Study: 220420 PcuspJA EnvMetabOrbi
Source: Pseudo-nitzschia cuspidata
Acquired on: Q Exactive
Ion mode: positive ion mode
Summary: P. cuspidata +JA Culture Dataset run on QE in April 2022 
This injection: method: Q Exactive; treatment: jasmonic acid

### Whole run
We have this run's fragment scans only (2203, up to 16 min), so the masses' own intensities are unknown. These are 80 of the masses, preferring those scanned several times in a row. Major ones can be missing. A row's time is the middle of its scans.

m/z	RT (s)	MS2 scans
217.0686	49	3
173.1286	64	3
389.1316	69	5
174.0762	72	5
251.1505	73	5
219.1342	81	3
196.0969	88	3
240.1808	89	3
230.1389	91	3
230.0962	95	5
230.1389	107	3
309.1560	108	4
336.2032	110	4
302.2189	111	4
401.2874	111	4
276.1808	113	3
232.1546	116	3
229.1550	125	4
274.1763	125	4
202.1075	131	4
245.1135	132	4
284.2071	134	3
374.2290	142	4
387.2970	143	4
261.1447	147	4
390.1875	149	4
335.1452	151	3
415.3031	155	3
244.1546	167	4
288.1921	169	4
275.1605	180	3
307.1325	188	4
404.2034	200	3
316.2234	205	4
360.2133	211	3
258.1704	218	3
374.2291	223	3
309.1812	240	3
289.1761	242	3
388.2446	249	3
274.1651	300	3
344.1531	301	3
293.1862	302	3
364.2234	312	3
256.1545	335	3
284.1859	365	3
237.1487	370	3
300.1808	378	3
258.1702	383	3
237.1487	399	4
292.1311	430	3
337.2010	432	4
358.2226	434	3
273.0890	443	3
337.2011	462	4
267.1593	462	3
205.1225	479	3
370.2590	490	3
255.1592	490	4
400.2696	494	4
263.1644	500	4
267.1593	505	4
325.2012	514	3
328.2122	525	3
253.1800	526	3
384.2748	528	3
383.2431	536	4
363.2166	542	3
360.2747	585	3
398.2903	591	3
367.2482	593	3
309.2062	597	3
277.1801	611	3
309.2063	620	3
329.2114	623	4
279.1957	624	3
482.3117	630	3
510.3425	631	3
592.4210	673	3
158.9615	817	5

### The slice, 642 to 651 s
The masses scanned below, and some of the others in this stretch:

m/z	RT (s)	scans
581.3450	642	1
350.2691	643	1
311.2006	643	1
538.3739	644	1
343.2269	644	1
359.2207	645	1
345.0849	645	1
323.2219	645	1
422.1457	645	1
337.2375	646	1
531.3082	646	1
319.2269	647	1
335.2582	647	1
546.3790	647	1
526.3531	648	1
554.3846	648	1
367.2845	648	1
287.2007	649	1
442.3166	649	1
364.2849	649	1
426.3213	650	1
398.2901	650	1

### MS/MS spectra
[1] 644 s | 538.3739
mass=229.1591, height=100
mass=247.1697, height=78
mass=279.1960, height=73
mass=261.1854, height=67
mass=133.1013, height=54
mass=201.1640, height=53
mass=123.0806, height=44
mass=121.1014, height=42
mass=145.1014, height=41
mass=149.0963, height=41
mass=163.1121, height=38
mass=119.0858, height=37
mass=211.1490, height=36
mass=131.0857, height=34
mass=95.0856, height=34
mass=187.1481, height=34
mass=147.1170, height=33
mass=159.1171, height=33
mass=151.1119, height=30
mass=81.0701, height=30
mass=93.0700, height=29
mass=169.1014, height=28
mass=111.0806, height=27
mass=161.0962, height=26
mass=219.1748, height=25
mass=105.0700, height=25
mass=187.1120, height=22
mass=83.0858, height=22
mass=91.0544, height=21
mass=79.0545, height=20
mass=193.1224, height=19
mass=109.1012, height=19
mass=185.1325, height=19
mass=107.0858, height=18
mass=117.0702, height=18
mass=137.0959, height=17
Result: Ion formula probably C30H52NO7+.
Annotated peaks:
  79.0545 = C6H7+
  81.0701 = C6H9+
  83.0858 = C6H11+
  91.0544 = C7H7+
  93.0700 = C7H9+
  95.0856 = C7H11+
  105.0700 = C8H9+
  107.0858 = C8H11+
  109.1012 = C8H13+
  111.0806 = C7H11O+
  117.0702 = C9H9+
  119.0858 = C9H11+
  131.0857 = C10H11+
  137.0959 = C9H13O+
  145.1014 = C11H13+
  147.1170 = C11H15+
  149.0963 = C10H13O+
  151.1119 = C10H15O+
  159.1171 = C12H15+
  161.0962 = C11H13O+
  163.1121 = C11H15O+
  169.1014 = C13H13+
  185.1325 = C14H17+
  187.1120 = C13H15O+
  187.1481 = C14H19+
  193.1224 = C12H17O2+
  201.1640 = C15H21+
  211.1490 = C16H19+
  219.1748 = C15H23O+
  229.1591 = C16H21O+
  247.1697 = C16H23O2+
  261.1854 = C17H25O2+
  279.1960 = C17H27O3+

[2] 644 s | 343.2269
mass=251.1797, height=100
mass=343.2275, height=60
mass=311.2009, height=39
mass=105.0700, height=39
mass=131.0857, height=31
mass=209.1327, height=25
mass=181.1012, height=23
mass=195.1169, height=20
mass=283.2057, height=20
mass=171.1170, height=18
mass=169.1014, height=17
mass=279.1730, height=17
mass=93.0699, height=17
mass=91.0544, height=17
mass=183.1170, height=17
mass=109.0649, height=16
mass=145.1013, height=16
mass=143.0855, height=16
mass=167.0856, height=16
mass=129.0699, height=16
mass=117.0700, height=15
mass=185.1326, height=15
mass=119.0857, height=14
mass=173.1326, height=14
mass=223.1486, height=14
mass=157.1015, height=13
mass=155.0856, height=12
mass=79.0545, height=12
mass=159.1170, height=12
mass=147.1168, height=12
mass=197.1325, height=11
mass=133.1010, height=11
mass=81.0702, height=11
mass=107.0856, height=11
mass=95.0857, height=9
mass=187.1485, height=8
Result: Ion formula C22H31O3+; adduct and structure open.
Annotated peaks:
  79.0545 = C6H7+
  81.0702 = C6H9+
  91.0544 = C7H7+
  93.0699 = C7H9+
  95.0857 = C7H11+
  105.0700 = C8H9+
  107.0856 = C8H11+
  109.0649 = C7H9O+
  117.0700 = C9H9+
  119.0857 = C9H11+
  129.0699 = C10H9+
  131.0857 = C10H11+
  143.0855 = C11H11+
  145.1013 = C11H13+
  147.1168 = C11H15+
  155.0856 = C12H11+
  157.1015 = C12H13+
  159.1170 = C12H15+
  167.0856 = C13H11+
  169.1014 = C13H13+
  171.1170 = C13H15+
  173.1326 = C13H17+
  181.1012 = C14H13+
  183.1170 = C14H15+
  185.1326 = C14H17+
  187.1485 = C14H19+
  195.1169 = C15H15+
  197.1325 = C15H17+
  209.1327 = C16H17+
  223.1486 = C17H19+
  251.1797 = C19H23+
  283.2057 = C20H27O+
  311.2009 = C21H27O2+
  343.2275 = C22H31O3+ (precursor)

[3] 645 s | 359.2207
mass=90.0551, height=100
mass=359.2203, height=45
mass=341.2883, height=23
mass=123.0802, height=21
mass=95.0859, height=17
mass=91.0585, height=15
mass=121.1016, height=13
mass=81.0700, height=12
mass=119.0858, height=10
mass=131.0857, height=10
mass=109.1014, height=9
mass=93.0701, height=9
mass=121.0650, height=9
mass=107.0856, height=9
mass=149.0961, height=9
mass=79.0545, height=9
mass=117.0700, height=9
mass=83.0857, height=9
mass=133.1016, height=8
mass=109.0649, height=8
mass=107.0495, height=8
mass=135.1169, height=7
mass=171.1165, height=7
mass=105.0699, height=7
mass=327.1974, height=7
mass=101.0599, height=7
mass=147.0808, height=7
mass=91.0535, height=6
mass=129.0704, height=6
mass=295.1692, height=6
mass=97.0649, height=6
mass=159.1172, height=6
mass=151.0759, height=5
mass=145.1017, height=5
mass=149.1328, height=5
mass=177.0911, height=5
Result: Ion formula probably C20H32NaO4+. Some main peaks are unassigned, so the spectrum may be mixed.

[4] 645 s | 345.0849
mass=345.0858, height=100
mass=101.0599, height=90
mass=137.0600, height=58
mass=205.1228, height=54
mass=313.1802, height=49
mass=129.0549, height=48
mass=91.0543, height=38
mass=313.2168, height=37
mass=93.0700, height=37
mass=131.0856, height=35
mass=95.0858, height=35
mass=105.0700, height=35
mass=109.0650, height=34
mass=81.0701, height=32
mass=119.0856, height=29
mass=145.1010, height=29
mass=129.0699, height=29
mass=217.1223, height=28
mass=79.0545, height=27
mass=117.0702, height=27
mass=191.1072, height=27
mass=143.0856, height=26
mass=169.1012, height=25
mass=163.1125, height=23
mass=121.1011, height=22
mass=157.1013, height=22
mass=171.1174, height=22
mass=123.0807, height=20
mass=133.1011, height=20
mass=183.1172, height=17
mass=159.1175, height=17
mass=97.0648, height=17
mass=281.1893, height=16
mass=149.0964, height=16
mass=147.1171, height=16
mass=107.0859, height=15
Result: Small ions: 149.0964 C10H13O+, 143.0856 C11H11+, 137.0600 C8H9O2+, 131.0856 C10H11+, 129.0699 C10H9+, 129.0549 C6H9O3+, 119.0856 C9H11+, 117.0702 C9H9+, 109.0650 C7H9O+, 107.0859 C8H11+, 105.0700 C8H9+, 101.0599 C5H9O2+, 97.0648 C6H9O+, 95.0858 C7H11+, 93.0700 C7H9+, 91.0543 C7H7+, 81.0701 C6H9+, 79.0545 C6H7+. Often a marker: 91.0543 (benzyl or tropylium); isomers are possible.

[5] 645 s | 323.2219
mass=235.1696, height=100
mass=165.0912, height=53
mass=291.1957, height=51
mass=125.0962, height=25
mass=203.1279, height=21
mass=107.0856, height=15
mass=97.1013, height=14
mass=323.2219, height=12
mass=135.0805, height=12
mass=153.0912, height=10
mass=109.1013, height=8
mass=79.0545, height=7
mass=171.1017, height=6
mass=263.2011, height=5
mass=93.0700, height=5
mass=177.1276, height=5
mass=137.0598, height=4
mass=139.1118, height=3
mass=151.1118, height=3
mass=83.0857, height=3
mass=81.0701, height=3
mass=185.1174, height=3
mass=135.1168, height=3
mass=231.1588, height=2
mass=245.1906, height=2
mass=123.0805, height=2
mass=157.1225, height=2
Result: C19H31O4+; most likely C19H30O4 as [M+H]+. No structure assigned.
Annotated peaks:
  79.0545 = C6H7+
  93.0700 = C7H9+
  97.1013 = C7H13+
  107.0856 = C8H11+
  109.1013 = C8H13+
  125.0962 = C8H13O+
  135.0805 = C9H11O+
  137.0598 = C8H9O2+
  153.0912 = C9H13O2+
  165.0912 = C10H13O2+
  171.1017 = C9H15O3+
  177.1276 = C12H17O+
  203.1279 = C10H19O4+
  235.1696 = C15H23O2+
  263.2011 = C17H27O2+
  291.1957 = C18H27O3+
  323.2219 = C19H31O4+ (precursor)

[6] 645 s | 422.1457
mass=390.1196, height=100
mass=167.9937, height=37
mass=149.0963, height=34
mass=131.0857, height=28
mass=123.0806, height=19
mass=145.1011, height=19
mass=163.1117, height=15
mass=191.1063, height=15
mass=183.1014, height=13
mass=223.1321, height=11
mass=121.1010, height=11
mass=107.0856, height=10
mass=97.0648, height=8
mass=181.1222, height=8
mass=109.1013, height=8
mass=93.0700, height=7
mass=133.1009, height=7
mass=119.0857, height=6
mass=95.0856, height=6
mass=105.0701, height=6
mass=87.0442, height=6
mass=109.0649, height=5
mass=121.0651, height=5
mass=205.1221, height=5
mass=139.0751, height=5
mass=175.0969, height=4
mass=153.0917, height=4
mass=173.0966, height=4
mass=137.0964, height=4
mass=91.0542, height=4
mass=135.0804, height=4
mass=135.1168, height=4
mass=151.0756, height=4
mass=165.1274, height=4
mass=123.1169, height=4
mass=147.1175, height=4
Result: Ion formula probably C21H28NO4S2+.
Annotated peaks:
  87.0442 = C4H7O2+
  93.0700 = C7H9+
  95.0856 = C7H11+
  97.0648 = C6H9O+
  105.0701 = C8H9+
  107.0856 = C8H11+
  109.0649 = C7H9O+
  109.1013 = C8H13+
  119.0857 = C9H11+
  121.0651 = C8H9O+
  131.0857 = C10H11+
  139.0751 = C8H11O2+
  145.1011 = C11H13+
  149.0963 = C10H13O+
  153.0917 = C9H13O2+
  163.1117 = C11H15O+
  167.9937 = C7H6NS2+
  175.0969 = C8H15O4+
  181.1222 = C11H17O2+
  183.1014 = C10H15O3+
  191.1063 = C12H15O2+
  205.1221 = C13H17O2+
  390.1196 = C20H24NO3S2+

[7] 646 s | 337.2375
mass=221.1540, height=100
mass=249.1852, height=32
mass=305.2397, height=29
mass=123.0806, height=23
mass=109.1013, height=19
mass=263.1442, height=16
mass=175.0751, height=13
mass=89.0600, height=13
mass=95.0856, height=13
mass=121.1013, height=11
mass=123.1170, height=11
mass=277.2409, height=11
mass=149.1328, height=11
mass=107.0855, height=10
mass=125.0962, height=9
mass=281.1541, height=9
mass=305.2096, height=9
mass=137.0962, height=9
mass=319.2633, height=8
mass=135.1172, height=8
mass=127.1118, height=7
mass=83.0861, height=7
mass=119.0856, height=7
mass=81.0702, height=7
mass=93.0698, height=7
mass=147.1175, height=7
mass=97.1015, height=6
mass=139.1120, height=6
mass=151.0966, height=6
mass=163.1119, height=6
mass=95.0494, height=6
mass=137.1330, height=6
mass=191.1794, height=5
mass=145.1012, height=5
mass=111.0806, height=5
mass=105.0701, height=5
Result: C20H33O4+; most likely C20H32O4 as [M+H]+. No structure assigned.
Annotated peaks:
  81.0702 = C6H9+
  83.0861 = C6H11+
  93.0698 = C7H9+
  95.0494 = C6H7O+
  95.0856 = C7H11+
  97.1015 = C7H13+
  105.0701 = C8H9+
  107.0855 = C8H11+
  109.1013 = C8H13+
  111.0806 = C7H11O+
  119.0856 = C9H11+
  123.1170 = C9H15+
  125.0962 = C8H13O+
  127.1118 = C8H15O+
  135.1172 = C10H15+
  137.0962 = C9H13O+
  137.1330 = C10H17+
  139.1120 = C9H15O+
  145.1012 = C11H13+
  147.1175 = C11H15+
  149.1328 = C11H17+
  151.0966 = C6H15O4+
  163.1119 = C11H15O+
  175.0751 = C11H11O2+
  191.1794 = C14H23+
  221.1540 = C14H21O2+
  249.1852 = C16H25O2+

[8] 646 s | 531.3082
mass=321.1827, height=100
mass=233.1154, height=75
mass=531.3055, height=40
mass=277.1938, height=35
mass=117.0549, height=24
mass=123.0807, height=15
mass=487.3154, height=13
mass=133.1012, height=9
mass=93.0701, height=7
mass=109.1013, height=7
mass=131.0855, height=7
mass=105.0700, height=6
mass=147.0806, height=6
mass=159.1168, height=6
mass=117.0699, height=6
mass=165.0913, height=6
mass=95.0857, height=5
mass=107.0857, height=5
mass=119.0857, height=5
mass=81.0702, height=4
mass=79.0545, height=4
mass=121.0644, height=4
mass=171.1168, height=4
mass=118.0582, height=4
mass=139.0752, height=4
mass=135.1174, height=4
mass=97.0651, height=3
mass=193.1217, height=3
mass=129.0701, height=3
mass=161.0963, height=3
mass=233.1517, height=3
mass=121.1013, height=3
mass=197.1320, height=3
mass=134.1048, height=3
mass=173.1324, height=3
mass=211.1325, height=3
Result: Ion formula probably C32H44NaO5+. This ion alone may not settle the call.
Annotated peaks:
  79.0545 = C6H7+
  81.0702 = C6H9+
  93.0701 = C7H9+
  95.0857 = C7H11+
  105.0700 = C8H9+
  107.0857 = C8H11+
  109.1013 = C8H13+
  117.0549 = C5H9O3+
  117.0699 = C9H9+
  119.0857 = C9H11+
  131.0855 = C10H11+
  147.0806 = C10H11O+
  159.1168 = C12H15+
  165.0913 = C10H13O2+
  233.1154 = C12H18NaO3+
  321.1827 = C20H26NaO2+
  531.3055 = C32H44NaO5+ (precursor)

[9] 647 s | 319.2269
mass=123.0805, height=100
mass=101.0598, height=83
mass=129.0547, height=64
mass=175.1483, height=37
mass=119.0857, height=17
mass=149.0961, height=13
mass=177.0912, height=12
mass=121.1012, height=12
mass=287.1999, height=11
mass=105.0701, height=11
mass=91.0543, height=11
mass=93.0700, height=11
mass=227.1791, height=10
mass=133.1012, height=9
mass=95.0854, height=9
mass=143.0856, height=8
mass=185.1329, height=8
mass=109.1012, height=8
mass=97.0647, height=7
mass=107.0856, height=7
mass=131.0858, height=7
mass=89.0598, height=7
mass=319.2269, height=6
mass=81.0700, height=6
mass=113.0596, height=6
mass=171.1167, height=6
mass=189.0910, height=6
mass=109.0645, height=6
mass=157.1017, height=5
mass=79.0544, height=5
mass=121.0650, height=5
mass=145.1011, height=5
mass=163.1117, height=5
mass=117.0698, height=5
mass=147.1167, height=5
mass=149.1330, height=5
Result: Ion formula C20H31O3+; adduct and structure open.
Annotated peaks:
  79.0544 = C6H7+
  81.0700 = C6H9+
  91.0543 = C7H7+
  93.0700 = C7H9+
  95.0854 = C7H11+
  97.0647 = C6H9O+
  101.0598 = C5H9O2+
  105.0701 = C8H9+
  107.0856 = C8H11+
  109.0645 = C7H9O+
  109.1012 = C8H13+
  113.0596 = C6H9O2+
  117.0698 = C9H9+
  119.0857 = C9H11+
  121.0650 = C8H9O+
  129.0547 = C6H9O3+
  131.0858 = C10H11+
  143.0856 = C11H11+
  145.1011 = C11H13+
  147.1167 = C11H15+
  149.0961 = C10H13O+
  149.1330 = C11H17+
  157.1017 = C12H13+
  163.1117 = C11H15O+
  171.1167 = C13H15+
  175.1483 = C13H19+
  177.0912 = C11H13O2+
  185.1329 = C14H17+
  189.0910 = C12H13O2+
  227.1791 = C17H23+
  319.2269 = C20H31O3+ (precursor)

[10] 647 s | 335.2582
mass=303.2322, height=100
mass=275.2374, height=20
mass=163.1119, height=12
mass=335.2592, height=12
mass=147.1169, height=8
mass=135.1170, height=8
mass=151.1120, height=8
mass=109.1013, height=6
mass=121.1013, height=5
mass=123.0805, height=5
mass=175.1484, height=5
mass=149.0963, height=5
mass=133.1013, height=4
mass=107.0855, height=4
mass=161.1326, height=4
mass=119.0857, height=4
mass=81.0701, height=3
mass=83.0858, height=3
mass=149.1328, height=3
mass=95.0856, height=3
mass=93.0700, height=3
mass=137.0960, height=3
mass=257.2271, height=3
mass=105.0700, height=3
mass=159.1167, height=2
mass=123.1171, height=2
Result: Ion formula C21H35O3+; adduct and structure open.
Annotated peaks:
  109.1013 = C8H13+
  135.1170 = C10H15+
  147.1169 = C11H15+
  149.0963 = C10H13O+
  151.1120 = C10H15O+
  163.1119 = C11H15O+
  175.1484 = C13H19+
  275.2374 = C19H31O+
  303.2322 = C20H31O2+
  335.2592 = C21H35O3+ (precursor)

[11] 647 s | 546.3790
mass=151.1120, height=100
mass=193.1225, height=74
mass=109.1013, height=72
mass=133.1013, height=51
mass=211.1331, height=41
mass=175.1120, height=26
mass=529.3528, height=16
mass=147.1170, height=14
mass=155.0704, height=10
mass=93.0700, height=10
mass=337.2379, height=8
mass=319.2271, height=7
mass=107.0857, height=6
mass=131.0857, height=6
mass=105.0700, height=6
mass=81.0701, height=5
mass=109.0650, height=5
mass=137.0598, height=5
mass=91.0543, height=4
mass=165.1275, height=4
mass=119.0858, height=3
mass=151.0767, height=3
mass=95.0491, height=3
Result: C32H52NO6+; most likely C32H48O6 as [M+NH4]+. No structure assigned.
Annotated peaks:
  81.0701 = C6H9+
  91.0543 = C7H7+
  93.0700 = C7H9+
  105.0700 = C8H9+
  107.0857 = C8H11+
  109.0650 = C7H9O+
  109.1013 = C8H13+
  131.0857 = C10H11+
  137.0598 = C8H9O2+
  147.1170 = C11H15+
  151.1120 = C10H15O+
  155.0704 = C8H11O3+
  175.1120 = C12H15O+
  193.1225 = C12H17O2+
  211.1331 = C12H19O3+
  319.2271 = C20H31O3+
  337.2379 = C20H33O4+
  529.3528 = C32H49O6+

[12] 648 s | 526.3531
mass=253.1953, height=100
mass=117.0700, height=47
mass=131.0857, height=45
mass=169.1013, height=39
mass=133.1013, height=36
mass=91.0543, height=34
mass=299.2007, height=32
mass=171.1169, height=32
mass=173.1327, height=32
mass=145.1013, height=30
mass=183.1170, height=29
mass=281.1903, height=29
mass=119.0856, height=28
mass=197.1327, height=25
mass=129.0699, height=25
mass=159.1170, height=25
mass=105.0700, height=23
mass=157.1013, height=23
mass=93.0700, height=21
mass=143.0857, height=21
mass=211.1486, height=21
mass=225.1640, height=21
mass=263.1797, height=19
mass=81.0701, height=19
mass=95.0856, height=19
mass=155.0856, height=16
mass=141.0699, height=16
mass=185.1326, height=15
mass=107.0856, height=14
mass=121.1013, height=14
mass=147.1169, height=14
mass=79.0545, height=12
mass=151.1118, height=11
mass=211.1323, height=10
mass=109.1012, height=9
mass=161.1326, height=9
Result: Ion formula probably C32H48NO5+.
Annotated peaks:
  79.0545 = C6H7+
  81.0701 = C6H9+
  91.0543 = C7H7+
  93.0700 = C7H9+
  95.0856 = C7H11+
  105.0700 = C8H9+
  107.0856 = C8H11+
  109.1012 = C8H13+
  117.0700 = C9H9+
  119.0856 = C9H11+
  129.0699 = C10H9+
  131.0857 = C10H11+
  141.0699 = C11H9+
  143.0857 = C11H11+
  145.1013 = C11H13+
  147.1169 = C11H15+
  151.1118 = C10H15O+
  155.0856 = C12H11+
  157.1013 = C12H13+
  159.1170 = C12H15+
  161.1326 = C12H17+
  169.1013 = C13H13+
  171.1169 = C13H15+
  173.1327 = C13H17+
  183.1170 = C14H15+
  185.1326 = C14H17+
  197.1327 = C15H17+
  211.1323 = C12H19O3+
  211.1486 = C16H19+
  225.1640 = C17H21+
  253.1953 = C19H25+
  263.1797 = C20H23+
  281.1903 = C20H25O+
  299.2007 = C20H27O2+

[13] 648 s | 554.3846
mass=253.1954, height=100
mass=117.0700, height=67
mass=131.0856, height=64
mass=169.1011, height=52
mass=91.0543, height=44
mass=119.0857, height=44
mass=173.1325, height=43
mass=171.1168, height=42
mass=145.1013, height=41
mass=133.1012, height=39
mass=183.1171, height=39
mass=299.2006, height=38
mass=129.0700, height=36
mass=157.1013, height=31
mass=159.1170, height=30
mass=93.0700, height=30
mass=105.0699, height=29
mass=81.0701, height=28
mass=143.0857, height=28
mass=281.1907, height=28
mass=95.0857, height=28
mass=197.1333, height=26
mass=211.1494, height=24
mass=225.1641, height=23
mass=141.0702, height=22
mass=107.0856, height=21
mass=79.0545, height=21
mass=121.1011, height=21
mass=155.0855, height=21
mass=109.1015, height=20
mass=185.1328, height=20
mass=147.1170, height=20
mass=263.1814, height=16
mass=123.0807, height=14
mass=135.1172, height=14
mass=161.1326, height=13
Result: Ion formula probably C34H52NO5+.
Annotated peaks:
  79.0545 = C6H7+
  81.0701 = C6H9+
  91.0543 = C7H7+
  93.0700 = C7H9+
  95.0857 = C7H11+
  105.0699 = C8H9+
  107.0856 = C8H11+
  109.1015 = C8H13+
  117.0700 = C9H9+
  119.0857 = C9H11+
  129.0700 = C10H9+
  131.0856 = C10H11+
  135.1172 = C10H15+
  141.0702 = C11H9+
  143.0857 = C11H11+
  145.1013 = C11H13+
  147.1170 = C11H15+
  155.0855 = C12H11+
  157.1013 = C12H13+
  159.1170 = C12H15+
  161.1326 = C12H17+
  169.1011 = C13H13+
  171.1168 = C13H15+
  173.1325 = C13H17+
  183.1171 = C14H15+
  185.1328 = C14H17+
  197.1333 = C15H17+
  225.1641 = C17H21+
  253.1954 = C19H25+
  281.1907 = C20H25O+
  299.2006 = C20H27O2+

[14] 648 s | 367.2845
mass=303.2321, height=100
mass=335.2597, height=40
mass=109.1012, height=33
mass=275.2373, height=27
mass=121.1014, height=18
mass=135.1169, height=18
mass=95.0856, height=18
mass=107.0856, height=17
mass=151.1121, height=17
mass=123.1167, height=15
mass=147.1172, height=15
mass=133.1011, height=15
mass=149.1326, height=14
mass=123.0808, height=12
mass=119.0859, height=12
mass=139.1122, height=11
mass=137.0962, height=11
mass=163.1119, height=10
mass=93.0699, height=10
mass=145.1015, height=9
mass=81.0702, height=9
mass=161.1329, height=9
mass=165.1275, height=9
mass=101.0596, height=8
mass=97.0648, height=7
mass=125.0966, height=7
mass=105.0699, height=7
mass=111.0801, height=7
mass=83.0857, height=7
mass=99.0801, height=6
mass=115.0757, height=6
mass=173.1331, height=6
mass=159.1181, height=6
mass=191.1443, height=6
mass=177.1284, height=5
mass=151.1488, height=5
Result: C22H39O4+; most likely C22H38O4 as [M+H]+. No structure assigned.
Annotated peaks:
  81.0702 = C6H9+
  83.0857 = C6H11+
  93.0699 = C7H9+
  95.0856 = C7H11+
  97.0648 = C6H9O+
  99.0801 = C6H11O+
  101.0596 = C5H9O2+
  105.0699 = C8H9+
  107.0856 = C8H11+
  109.1012 = C8H13+
  111.0801 = C7H11O+
  115.0757 = C6H11O2+
  119.0859 = C9H11+
  123.1167 = C9H15+
  125.0966 = C8H13O+
  135.1169 = C10H15+
  137.0962 = C9H13O+
  139.1122 = C9H15O+
  145.1015 = C11H13+
  147.1172 = C11H15+
  149.1326 = C11H17+
  151.1121 = C10H15O+
  151.1488 = C11H19+
  161.1329 = C12H17+
  163.1119 = C11H15O+
  165.1275 = C11H17O+
  173.1331 = C13H17+
  177.1284 = C12H17O+
  275.2373 = C19H31O+
  303.2321 = C20H31O2+

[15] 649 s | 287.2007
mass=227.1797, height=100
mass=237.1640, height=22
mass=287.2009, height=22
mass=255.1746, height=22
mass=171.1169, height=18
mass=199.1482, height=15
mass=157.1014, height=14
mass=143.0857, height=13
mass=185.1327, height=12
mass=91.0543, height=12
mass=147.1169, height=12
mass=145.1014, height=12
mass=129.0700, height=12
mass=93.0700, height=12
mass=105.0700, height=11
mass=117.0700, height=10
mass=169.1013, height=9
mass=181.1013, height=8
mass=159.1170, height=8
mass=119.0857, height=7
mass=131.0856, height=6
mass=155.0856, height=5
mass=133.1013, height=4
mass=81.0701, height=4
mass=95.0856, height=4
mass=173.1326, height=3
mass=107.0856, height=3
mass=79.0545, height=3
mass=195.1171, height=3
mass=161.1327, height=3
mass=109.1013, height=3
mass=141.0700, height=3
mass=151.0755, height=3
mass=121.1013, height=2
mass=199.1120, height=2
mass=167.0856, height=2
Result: Ion formula C19H27O2+; adduct and structure open.
Annotated peaks:
  91.0543 = C7H7+
  93.0700 = C7H9+
  105.0700 = C8H9+
  117.0700 = C9H9+
  119.0857 = C9H11+
  129.0700 = C10H9+
  131.0856 = C10H11+
  143.0857 = C11H11+
  145.1014 = C11H13+
  147.1169 = C11H15+
  155.0856 = C12H11+
  157.1014 = C12H13+
  159.1170 = C12H15+
  169.1013 = C13H13+
  171.1169 = C13H15+
  185.1327 = C14H17+
  199.1482 = C15H19+
  227.1797 = C17H23+
  237.1640 = C18H21+
  255.1746 = C18H23O+
  287.2009 = C19H27O2+ (precursor)

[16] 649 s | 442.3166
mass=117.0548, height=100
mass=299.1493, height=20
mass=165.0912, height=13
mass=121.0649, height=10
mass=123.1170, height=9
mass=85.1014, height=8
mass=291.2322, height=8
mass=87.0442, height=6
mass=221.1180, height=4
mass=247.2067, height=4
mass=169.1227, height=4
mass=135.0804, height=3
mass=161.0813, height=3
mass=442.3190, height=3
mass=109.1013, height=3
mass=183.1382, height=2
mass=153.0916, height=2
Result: [M+NH4]+ of C24H40O6; a weak lead is CCCCCCCCCc1ccc(OCCOCCOCCOCC(=O)OC)cc1 or something close to it. Likely class: Phenol ethers.
Ranked candidates for C24H40O6 [M+NH4]+:
  CCCCCCCCCc1ccc(OCCOCCOCCOCC(=O)OC)cc1 (43%)
  CCCCCCC(C)(C)c1ccc(OCCOCCOCCOCC(=O)OC)cc1 (in silico) (4%)
  not listed (53%)
Annotated peaks:
  85.1014 = C6H13+
  87.0442 = C4H7O2+
  117.0548 = C5H9O3+
  121.0649 = C8H9O+
  123.1170 = C9H15+
  165.0912 = C10H13O2+
  169.1227 = C10H17O2+
  221.1180 = C13H17O3+
  247.2067 = C17H27O+
  291.2322 = C19H31O2+
  299.1493 = C15H23O6+
  442.3190 = C24H44NO6+ (precursor)

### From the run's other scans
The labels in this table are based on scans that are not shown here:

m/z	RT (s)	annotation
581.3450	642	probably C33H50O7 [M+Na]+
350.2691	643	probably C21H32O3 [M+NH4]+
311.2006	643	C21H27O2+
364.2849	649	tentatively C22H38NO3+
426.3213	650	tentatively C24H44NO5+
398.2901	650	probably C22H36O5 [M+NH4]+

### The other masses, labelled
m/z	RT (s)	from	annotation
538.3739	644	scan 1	tentatively C30H52NO7+
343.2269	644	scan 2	C22H31O3+
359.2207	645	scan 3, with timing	probably [M+Na]+ of the molecule that gives 337.2375 (C20H32O4)
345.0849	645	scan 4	not assigned
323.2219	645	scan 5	probably C19H30O4 [M+H]+
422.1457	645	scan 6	tentatively C21H28NO4S2+
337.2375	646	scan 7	probably C20H32O4 [M+H]+
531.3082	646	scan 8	tentatively C32H44NaO5+
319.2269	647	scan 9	C20H31O3+
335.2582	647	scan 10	C21H35O3+
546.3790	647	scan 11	probably C32H48O6 [M+NH4]+
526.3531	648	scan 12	tentatively C32H48NO5+
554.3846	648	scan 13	tentatively C34H52NO5+
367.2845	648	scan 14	probably C22H38O4 [M+H]+
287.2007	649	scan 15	C19H27O2+
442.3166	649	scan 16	tentatively CCCCCCCCCc1ccc(OCCOCCOCCOCC(=O)OC)cc1 or an isomer, C24H40O6 [M+NH4]+, usually a lab contaminant

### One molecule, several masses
- At 646 s, 2 masses probably come from one molecule, C20H32O4: 337.2375 [M+H]+ and 359.2207 [M+Na]+.